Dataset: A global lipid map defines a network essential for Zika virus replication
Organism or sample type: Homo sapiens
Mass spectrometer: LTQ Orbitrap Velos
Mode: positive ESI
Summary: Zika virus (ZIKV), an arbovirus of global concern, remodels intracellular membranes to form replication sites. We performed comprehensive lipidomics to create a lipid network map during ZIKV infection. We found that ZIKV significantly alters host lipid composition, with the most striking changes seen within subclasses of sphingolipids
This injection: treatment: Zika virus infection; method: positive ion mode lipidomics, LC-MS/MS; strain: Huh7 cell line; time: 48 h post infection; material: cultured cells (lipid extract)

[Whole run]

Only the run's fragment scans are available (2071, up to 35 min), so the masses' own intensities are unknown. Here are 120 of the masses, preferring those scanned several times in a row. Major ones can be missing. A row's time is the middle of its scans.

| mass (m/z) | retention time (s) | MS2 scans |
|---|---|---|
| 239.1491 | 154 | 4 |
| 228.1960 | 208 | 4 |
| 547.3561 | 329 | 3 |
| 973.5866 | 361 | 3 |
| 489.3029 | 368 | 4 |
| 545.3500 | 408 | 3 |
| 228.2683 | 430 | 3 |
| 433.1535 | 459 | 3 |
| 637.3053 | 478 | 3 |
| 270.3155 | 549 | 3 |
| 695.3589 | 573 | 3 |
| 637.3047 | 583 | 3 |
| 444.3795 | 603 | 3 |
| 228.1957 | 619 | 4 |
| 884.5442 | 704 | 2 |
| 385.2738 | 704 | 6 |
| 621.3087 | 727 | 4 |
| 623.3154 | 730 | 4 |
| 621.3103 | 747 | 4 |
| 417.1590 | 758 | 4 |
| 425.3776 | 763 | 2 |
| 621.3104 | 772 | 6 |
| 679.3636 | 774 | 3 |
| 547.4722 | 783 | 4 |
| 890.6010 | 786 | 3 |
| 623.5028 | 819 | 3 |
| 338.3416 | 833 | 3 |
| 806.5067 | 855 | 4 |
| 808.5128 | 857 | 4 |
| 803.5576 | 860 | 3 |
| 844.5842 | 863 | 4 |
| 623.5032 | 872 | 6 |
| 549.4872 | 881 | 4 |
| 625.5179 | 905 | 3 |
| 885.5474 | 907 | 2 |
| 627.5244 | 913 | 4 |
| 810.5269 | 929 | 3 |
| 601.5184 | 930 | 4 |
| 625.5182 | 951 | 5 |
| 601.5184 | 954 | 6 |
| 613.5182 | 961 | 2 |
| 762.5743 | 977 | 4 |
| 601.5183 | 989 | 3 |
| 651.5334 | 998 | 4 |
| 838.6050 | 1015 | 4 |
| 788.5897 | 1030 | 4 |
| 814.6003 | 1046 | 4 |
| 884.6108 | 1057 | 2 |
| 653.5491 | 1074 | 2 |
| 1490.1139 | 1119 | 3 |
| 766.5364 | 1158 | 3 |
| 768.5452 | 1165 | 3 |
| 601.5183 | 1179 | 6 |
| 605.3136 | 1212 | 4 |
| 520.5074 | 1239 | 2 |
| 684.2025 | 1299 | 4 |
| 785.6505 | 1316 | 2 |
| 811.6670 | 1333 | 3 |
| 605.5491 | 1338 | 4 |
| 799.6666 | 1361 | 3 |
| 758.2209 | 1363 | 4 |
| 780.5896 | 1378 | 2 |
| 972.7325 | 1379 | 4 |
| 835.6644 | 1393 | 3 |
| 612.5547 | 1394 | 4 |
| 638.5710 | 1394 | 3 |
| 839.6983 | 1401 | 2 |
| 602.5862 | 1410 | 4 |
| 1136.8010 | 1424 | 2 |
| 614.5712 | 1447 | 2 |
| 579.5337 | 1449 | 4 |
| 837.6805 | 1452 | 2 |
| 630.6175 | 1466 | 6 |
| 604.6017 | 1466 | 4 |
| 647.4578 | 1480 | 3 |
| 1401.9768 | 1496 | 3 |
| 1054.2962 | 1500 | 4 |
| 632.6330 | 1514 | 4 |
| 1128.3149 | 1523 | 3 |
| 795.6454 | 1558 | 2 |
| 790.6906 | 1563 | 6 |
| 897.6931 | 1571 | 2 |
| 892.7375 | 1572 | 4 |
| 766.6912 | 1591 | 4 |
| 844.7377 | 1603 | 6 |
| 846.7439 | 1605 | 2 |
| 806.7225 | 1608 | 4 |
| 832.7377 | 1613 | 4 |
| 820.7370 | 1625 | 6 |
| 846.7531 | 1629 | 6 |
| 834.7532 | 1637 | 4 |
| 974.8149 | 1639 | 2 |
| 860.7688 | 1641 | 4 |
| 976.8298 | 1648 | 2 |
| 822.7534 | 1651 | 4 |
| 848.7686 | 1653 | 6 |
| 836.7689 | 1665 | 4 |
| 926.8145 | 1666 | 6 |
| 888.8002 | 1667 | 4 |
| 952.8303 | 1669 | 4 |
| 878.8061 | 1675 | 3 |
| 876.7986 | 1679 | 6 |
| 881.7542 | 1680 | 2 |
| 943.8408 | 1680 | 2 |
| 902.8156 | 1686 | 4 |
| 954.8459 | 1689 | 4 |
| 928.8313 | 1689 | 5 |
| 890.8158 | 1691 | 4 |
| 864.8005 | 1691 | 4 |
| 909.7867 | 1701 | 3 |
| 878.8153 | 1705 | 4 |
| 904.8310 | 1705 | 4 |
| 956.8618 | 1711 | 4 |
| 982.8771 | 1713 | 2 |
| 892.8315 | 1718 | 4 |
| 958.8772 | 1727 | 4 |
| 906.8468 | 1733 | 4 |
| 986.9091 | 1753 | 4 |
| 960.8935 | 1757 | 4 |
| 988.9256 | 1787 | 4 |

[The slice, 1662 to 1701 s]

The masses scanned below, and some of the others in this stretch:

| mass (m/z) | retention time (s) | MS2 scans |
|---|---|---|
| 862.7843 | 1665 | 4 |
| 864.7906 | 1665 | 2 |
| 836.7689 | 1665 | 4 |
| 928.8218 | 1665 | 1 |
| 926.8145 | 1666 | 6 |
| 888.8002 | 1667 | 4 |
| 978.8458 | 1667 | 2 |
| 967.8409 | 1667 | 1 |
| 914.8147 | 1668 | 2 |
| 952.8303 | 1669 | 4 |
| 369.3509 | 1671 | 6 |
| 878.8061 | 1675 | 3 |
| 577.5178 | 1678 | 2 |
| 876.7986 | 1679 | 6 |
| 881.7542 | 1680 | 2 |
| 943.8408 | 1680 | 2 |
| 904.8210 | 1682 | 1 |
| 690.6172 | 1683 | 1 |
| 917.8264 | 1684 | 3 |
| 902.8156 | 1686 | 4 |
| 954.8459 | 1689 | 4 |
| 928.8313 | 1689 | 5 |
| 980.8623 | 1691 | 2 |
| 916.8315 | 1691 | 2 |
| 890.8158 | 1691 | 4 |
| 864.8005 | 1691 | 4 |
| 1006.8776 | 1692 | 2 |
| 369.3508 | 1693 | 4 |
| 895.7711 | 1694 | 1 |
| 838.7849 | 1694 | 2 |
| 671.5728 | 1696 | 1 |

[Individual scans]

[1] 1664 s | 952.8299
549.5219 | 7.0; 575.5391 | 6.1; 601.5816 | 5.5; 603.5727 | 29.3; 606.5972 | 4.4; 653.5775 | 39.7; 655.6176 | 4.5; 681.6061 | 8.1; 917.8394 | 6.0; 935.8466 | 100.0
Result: Ion formula C61H110NO6+; adduct and structure open. This scan alone may not settle the call. Much of the strong signal is not assigned to this ion.

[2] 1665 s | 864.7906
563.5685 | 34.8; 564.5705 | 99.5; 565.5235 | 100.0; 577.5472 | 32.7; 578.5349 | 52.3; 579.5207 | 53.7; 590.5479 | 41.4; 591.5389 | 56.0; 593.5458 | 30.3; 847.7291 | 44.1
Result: Best ion formula, uncertain: C54H104NO6+. What was isolated is the M+2 isotope of that ion.

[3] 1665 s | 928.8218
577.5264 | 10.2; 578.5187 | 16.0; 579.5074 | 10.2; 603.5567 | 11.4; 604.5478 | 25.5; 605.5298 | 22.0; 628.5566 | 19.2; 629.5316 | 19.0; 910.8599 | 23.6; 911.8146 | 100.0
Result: Best ion formula, uncertain: C59H108NO6+. What was isolated is the M+2 isotope of that ion.

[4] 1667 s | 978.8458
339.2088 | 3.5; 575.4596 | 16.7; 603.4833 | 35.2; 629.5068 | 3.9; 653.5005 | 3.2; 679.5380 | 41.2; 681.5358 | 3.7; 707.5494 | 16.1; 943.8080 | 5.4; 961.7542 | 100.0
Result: Best ion formula, uncertain: C63H112NO6+. Much of the strong signal is not assigned to this ion.

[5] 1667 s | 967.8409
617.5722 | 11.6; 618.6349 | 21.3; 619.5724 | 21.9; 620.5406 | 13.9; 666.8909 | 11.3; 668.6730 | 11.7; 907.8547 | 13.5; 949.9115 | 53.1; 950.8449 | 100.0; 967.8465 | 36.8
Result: Best ion formula, uncertain: C61H111N2O6+. Another ion of the same compound would help confirm this.

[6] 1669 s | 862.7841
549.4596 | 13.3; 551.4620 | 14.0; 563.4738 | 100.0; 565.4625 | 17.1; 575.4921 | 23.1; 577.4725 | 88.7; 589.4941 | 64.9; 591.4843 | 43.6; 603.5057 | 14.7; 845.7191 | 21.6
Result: Ion formula C54H104NO6+; adduct and structure open. Much of the strong signal is not assigned to this ion.

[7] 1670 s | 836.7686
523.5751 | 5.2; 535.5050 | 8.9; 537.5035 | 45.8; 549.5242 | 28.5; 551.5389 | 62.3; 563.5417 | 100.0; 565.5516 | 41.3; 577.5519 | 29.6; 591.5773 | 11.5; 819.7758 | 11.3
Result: Peaks explained: 563.5417 C37H71O3+, 551.5389 C36H71O3+, 549.5242 C36H69O3+. Best ion formula, uncertain: C52H102NO6+.

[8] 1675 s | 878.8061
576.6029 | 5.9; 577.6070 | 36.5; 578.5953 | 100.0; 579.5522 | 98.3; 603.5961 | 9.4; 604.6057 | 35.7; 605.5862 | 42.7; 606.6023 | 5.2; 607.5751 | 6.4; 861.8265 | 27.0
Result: Best ion formula, uncertain: C55H106NO6+. What was isolated is the M+2 isotope of that ion.

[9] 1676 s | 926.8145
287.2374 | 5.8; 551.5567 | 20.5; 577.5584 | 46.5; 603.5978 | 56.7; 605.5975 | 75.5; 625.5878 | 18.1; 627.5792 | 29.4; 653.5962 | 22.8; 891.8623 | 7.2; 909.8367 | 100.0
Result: Assigned product ions: 551.5567 C40H71+, 287.2374 C20H31O+. Best ion formula, uncertain: C59H108NO6+.

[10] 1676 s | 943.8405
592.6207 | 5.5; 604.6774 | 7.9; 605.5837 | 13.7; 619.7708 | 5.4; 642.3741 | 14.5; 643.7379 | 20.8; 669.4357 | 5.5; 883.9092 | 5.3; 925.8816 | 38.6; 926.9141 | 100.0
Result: Best ion formula, uncertain: C59H111N2O6+. Another ion of the same compound would help confirm this. Much of the strong signal is not assigned to this ion.

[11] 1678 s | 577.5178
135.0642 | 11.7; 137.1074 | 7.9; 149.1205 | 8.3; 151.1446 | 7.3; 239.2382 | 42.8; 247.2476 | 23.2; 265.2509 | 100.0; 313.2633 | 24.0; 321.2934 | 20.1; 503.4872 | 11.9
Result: Best ion formula, uncertain: C37H69O4+.

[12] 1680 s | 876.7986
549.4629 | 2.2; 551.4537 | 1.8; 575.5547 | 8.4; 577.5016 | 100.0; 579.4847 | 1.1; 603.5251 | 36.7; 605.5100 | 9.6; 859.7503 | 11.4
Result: Best ion formula, uncertain: C55H106NO6+.

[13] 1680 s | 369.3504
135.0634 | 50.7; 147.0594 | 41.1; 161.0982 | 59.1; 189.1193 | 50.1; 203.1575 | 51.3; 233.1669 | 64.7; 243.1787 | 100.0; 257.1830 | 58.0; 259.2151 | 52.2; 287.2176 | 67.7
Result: Ion formula C27H45+; adduct and structure open. This scan alone may not settle the call. Much of the strong signal is not assigned to this ion.

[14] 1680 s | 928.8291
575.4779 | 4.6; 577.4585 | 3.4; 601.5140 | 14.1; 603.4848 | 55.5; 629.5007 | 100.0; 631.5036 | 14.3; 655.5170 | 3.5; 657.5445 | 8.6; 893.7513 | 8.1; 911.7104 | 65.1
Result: Best ion formula, uncertain: C59H110NO6+. (p = 0.80) Likely class: Glycerolipids.

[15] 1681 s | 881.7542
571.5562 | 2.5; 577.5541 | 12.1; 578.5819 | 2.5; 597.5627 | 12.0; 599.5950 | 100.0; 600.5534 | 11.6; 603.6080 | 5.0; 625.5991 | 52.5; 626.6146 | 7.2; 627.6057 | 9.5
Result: Ion C55H102NaO6+, likely [M+Na]+ of C55H102O6; structure open. (p = 0.90) Likely class: Glycerolipids. This scan alone may not settle the call.

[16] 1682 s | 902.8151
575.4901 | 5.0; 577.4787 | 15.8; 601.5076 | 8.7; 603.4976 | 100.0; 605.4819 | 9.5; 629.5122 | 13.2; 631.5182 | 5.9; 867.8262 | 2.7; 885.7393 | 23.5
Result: Best ion formula, uncertain: C57H108NO6+.

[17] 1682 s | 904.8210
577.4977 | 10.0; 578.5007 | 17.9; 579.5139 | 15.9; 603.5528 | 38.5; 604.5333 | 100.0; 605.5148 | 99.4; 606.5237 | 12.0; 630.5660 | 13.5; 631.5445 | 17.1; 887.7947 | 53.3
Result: Ion formula C57H108NO6+; adduct and structure open. What was isolated is the M+2 isotope of that ion.

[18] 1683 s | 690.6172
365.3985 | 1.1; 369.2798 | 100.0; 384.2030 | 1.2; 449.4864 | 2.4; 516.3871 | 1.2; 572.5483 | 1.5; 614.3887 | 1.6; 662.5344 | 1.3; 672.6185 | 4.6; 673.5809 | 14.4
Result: Tentative formulas, best first: C47H80NO2+, score 0.61. The first would be C47H76O2 as [M+NH4]+.

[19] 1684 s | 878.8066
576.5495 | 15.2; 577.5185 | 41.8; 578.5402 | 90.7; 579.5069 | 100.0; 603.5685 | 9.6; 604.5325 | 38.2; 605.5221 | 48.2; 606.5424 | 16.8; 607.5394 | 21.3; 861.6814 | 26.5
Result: Ion formula C55H106NO6+; adduct and structure open. What was isolated is the M+2 isotope of that ion.

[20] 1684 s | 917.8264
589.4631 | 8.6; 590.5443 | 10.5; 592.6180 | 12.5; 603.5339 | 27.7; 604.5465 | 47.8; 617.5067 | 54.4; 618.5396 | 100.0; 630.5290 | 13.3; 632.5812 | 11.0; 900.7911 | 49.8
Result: Ion formula C57H109N2O6+; adduct and structure open. Another ion of the same compound would help confirm this.

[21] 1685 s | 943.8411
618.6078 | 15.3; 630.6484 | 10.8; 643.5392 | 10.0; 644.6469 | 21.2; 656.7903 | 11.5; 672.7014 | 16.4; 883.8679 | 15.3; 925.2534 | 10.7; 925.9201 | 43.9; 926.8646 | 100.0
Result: Best ion formula, uncertain: C59H111N2O6+. Another ion of the same compound would help confirm this. Much of the strong signal is not assigned to this ion.

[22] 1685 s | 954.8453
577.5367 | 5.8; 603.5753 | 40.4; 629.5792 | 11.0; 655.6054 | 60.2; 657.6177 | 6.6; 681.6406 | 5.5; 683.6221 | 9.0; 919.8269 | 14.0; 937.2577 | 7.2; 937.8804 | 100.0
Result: Fragments: 681.6406 C43H85O5+, 657.6177 C44H81O3+. Ion formula C61H112NO6+; adduct and structure open.

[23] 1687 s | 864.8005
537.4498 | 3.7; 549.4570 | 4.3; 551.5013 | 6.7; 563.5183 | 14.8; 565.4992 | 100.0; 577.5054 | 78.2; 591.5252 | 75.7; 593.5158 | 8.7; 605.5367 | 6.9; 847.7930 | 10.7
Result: Assigned product ions: 593.5158 C37H69O5+, 551.5013 C35H67O4+. Ion formula C54H106NO6+; adduct and structure open.

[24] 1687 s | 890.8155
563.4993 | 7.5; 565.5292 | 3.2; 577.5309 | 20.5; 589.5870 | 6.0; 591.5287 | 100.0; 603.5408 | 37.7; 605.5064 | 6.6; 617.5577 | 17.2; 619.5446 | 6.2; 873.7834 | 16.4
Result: Ion formula C56H108NO6+; adduct and structure open. Much of the strong signal is not assigned to this ion.

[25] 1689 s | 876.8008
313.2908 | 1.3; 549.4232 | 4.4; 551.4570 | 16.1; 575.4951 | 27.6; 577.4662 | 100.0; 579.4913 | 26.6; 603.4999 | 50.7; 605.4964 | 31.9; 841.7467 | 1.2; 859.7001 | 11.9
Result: Comes out with scan 15, and the two masses fit one molecule, C55H102O6, as [M+Na]+ there and [M+NH4]+ here. So this ion is probably C55H106NO6+.

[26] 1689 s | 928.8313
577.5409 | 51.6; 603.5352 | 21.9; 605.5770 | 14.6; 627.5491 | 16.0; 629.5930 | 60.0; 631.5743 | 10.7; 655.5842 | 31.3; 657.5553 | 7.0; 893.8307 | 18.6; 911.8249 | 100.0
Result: Ion formula C59H110NO6+; adduct and structure open.

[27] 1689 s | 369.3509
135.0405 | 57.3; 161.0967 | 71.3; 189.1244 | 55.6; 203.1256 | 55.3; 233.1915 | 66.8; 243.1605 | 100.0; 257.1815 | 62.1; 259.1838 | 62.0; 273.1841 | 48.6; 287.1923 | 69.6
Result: Ion formula C27H45+; adduct and structure open. This scan alone may not settle the call. Much of the strong signal is not assigned to this ion.

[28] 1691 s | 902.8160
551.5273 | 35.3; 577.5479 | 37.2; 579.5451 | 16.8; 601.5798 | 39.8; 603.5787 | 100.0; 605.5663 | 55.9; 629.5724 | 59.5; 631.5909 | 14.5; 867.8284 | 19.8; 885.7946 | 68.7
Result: Ion formula C57H108NO6+; adduct and structure open.

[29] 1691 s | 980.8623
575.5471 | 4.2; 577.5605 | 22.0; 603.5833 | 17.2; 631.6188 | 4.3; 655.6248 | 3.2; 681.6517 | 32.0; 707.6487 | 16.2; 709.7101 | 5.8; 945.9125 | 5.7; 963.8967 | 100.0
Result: Ion formula C63H114NO6+; adduct and structure open. This scan alone may not settle the call. Much of the strong signal is not assigned to this ion.

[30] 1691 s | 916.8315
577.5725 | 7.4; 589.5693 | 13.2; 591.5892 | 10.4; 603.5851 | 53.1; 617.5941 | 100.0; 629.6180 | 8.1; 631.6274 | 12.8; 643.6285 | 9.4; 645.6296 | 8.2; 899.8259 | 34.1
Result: Best ion formula, uncertain: C58H110NO6+.

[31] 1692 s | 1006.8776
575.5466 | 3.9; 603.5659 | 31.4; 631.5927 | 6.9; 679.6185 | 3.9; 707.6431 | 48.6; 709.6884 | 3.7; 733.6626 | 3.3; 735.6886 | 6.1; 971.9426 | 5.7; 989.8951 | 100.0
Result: Best ion formula, uncertain: C65H116NO6+. This scan alone may not settle the call. Much of the strong signal is not assigned to this ion.

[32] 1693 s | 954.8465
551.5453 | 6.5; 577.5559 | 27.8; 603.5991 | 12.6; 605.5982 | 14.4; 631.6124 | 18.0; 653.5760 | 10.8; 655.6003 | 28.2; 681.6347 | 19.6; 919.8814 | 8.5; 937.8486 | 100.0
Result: Best ion formula, uncertain: C61H112NO6+. This scan alone may not settle the call. (p = 0.83)

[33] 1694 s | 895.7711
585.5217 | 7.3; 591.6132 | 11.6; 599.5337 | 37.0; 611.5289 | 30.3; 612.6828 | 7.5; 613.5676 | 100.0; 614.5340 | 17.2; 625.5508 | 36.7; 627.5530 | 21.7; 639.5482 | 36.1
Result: Ion formula C56H104NaO6+; adduct and structure open. This scan alone may not settle the call.

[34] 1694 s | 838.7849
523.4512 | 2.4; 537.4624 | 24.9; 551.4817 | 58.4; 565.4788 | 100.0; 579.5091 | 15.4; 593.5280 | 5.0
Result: Best ion formula, uncertain: C52H104NO6+. Much of the strong signal is not assigned to this ion.

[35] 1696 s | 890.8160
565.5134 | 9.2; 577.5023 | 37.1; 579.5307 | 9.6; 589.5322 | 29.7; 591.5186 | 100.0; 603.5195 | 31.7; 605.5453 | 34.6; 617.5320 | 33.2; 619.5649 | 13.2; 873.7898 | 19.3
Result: Ion formula C56H108NO6+; adduct and structure open. This scan alone may not settle the call.

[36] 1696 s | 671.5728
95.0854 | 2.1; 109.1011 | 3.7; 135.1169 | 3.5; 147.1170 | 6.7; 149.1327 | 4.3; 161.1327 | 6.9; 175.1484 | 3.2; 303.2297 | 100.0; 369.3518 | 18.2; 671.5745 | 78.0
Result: Fragment formulas: 369.3518 C27H45+, 303.2297 C18H32NaO2+, 161.1327 C12H17+. Lipid CE 18:2 (C45H76O2, [M+Na]+); chains and positions are not fixed. (p = 1.00)

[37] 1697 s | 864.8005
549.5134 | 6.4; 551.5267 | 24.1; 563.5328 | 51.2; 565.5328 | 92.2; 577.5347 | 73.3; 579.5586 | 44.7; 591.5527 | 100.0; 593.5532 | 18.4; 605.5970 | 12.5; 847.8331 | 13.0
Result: Ion formula C54H106NO6+; adduct and structure open. This scan alone may not settle the call.

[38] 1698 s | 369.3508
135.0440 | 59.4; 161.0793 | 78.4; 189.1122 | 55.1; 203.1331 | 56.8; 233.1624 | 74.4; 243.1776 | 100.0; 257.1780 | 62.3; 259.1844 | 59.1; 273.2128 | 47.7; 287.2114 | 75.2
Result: Ion formula C27H45+; adduct and structure open. This scan alone may not settle the call. Much of the strong signal is not assigned to this ion.

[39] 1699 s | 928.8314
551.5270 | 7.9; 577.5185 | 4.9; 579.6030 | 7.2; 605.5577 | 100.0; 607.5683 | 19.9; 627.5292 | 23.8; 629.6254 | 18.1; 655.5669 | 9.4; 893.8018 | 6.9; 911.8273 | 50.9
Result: Assigned ions: 655.5669 C43H75O4+, 629.6254 C43H81O2+, 577.5185 C37H69O4+. Ion formula C59H110NO6+; adduct and structure open.

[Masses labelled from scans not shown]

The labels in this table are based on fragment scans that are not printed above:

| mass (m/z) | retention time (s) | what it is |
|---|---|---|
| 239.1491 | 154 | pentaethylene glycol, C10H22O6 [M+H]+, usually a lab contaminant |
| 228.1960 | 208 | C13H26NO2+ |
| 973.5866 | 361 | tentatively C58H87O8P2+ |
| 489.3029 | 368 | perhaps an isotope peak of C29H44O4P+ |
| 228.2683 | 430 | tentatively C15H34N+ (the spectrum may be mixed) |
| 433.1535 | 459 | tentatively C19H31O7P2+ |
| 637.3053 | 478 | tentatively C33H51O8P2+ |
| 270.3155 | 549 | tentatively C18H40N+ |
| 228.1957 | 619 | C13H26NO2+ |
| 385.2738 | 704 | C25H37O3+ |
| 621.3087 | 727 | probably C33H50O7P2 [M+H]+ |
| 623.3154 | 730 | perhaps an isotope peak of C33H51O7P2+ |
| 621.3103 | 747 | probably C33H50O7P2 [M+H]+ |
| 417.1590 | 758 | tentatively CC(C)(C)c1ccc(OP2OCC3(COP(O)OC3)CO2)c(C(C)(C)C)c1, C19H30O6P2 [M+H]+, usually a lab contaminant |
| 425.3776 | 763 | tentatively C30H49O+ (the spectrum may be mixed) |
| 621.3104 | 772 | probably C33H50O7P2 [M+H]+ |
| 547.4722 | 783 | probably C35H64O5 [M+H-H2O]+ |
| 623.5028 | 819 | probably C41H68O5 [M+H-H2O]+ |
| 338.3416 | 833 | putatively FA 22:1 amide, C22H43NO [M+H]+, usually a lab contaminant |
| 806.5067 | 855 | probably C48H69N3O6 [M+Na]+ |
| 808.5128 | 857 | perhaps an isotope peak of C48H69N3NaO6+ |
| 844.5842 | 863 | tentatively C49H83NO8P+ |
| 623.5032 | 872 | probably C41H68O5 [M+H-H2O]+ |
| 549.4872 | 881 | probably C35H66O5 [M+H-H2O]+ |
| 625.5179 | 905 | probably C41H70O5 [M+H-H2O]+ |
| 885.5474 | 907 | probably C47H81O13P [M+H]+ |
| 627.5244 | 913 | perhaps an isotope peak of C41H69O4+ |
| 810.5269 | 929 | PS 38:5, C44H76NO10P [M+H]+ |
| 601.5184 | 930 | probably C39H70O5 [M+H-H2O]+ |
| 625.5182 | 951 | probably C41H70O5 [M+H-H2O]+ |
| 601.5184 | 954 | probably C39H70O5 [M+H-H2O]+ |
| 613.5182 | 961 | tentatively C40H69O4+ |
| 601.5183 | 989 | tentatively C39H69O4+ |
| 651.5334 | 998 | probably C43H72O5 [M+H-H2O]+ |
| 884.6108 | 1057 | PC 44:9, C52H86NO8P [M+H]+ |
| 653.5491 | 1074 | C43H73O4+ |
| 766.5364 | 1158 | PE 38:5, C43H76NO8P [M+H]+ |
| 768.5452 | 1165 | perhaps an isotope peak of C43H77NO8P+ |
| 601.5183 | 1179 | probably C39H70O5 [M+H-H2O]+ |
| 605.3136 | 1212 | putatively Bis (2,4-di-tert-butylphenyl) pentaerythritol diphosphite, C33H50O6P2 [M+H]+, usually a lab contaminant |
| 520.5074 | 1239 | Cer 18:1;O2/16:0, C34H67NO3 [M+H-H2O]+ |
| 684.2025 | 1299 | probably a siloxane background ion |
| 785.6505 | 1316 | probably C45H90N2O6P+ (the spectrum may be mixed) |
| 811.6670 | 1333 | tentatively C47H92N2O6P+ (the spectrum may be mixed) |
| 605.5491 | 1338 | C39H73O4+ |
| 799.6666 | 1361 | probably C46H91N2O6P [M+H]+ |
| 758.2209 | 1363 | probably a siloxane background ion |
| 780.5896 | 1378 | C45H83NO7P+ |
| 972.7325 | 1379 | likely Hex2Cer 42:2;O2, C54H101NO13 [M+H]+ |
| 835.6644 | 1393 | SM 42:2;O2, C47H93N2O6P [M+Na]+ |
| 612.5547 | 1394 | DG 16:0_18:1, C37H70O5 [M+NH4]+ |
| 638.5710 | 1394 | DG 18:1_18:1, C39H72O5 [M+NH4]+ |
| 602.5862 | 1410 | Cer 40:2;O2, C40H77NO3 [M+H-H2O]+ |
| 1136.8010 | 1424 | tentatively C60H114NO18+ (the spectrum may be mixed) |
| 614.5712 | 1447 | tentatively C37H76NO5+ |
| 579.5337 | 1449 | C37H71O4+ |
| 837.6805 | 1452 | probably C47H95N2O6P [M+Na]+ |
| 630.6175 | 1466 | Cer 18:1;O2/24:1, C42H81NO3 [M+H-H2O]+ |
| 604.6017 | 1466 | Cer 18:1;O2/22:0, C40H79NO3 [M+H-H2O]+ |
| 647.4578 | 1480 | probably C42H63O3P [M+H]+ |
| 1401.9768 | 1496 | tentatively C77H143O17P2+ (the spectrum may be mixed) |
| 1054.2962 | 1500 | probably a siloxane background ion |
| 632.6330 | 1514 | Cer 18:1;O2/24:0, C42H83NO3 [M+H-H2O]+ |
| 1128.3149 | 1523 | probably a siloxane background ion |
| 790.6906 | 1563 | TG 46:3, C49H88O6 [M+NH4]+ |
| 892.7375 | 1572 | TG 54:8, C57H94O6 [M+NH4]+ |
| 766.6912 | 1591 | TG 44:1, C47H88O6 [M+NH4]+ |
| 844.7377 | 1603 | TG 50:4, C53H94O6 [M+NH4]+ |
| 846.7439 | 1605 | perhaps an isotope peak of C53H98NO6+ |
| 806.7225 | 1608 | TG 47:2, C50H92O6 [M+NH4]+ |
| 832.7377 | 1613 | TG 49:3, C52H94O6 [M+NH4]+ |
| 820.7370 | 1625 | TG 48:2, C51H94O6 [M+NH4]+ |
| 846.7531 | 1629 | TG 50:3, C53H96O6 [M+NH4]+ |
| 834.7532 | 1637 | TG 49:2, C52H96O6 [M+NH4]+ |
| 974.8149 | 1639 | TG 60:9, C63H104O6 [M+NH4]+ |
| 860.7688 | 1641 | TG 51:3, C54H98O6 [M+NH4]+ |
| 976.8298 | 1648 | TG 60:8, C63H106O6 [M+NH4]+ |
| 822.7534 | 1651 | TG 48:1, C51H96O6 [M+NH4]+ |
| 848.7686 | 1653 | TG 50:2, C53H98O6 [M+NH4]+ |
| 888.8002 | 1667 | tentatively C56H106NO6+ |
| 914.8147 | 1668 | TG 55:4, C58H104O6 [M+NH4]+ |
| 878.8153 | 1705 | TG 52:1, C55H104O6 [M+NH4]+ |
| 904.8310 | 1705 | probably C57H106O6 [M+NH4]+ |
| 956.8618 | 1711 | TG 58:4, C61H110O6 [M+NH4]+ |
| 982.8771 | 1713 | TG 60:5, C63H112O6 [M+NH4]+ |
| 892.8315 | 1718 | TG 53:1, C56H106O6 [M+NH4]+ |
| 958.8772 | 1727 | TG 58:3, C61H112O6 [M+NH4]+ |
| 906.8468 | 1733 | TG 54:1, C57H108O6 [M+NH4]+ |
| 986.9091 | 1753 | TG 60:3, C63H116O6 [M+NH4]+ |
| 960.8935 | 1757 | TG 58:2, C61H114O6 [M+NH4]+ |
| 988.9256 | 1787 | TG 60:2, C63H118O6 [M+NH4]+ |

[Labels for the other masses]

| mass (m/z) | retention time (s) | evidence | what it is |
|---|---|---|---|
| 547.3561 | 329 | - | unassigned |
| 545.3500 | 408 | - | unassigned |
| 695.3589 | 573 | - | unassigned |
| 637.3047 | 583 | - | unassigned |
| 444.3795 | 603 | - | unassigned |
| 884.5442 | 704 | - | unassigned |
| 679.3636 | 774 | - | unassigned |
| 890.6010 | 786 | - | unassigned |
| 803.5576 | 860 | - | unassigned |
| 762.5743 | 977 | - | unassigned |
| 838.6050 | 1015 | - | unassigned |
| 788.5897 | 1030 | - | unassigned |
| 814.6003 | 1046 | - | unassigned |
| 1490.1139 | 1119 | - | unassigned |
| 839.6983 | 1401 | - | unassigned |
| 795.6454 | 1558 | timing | probably [M+Na]+ of the molecule that gives 790.6906 (TG 46:3) |
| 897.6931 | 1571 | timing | probably [M+Na]+ of the molecule that gives 892.7375 (TG 54:8) |
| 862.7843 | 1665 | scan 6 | probably C54H104NO6+ (the spectrum may be mixed) |
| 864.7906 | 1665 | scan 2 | perhaps an isotope peak of C54H104NO6+ |
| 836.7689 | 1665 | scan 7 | tentatively C52H102NO6+ |
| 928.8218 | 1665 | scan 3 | perhaps an isotope peak of C59H108NO6+ |
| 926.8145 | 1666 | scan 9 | tentatively C59H108NO6+ |
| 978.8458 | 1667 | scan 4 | tentatively C63H112NO6+ (the spectrum may be mixed) |
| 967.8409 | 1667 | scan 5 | tentatively C61H111N2O6+ |
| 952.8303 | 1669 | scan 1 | probably C61H110NO6+ (the spectrum may be mixed) |
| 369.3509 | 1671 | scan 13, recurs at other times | probably C27H45+ (the spectrum may be mixed) (perhaps background, or a peak's tail) |
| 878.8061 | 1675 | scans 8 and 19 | perhaps an isotope peak of C55H106NO6+ |
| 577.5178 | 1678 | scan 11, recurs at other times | tentatively C37H69O4+ (perhaps background, or a peak's tail) |
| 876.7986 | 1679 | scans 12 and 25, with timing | probably [M+NH4]+ of the molecule that gives 881.7542 (C55H102O6) |
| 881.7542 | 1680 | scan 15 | probably C55H102O6 [M+Na]+ |
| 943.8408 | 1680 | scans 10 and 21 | tentatively C59H111N2O6+ (the spectrum may be mixed) |
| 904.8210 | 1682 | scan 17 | perhaps an isotope peak of C57H108NO6+ |
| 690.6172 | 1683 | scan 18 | unassigned |
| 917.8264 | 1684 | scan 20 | probably C57H109N2O6+ |
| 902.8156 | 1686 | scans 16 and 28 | tentatively C57H108NO6+ |
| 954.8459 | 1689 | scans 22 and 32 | probably C61H112NO6+ |
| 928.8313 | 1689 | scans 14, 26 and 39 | tentatively C59H110NO6+ |
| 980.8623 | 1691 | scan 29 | probably C63H114NO6+ (the spectrum may be mixed) |
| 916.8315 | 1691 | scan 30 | tentatively C58H110NO6+ |
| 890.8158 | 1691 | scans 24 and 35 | probably C56H108NO6+ (the spectrum may be mixed) |
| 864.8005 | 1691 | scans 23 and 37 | probably C54H106NO6+ |
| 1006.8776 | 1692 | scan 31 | tentatively C65H116NO6+ (the spectrum may be mixed) |
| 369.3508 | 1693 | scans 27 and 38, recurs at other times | probably C27H45+ (the spectrum may be mixed) (perhaps background, or a peak's tail) |
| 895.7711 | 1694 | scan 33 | probably C56H104NaO6+ |
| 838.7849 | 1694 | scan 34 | tentatively C52H104NO6+ (the spectrum may be mixed) |
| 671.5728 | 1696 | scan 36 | CE 18:2, C45H76O2 [M+Na]+ |
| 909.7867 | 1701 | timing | probably [M+Na]+ of the molecule that gives 904.8310 (C57H106O6) |

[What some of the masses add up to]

- At 1563 s, 2 masses probably come from one molecule, TG 46:3 (C49H88O6): 790.6906 [M+NH4]+ and 795.6454 [M+Na]+.
- At 1572 s, 2 masses probably come from one molecule, TG 54:8 (C57H94O6): 892.7375 [M+NH4]+ and 897.6931 [M+Na]+.
- At 1680 s, 2 masses probably come from one molecule, C55H102O6: 881.7542 [M+Na]+ and 876.7986 [M+NH4]+.
- At 1705 s, 2 masses probably come from one molecule, C57H106O6: 904.8310 [M+NH4]+ and 909.7867 [M+Na]+.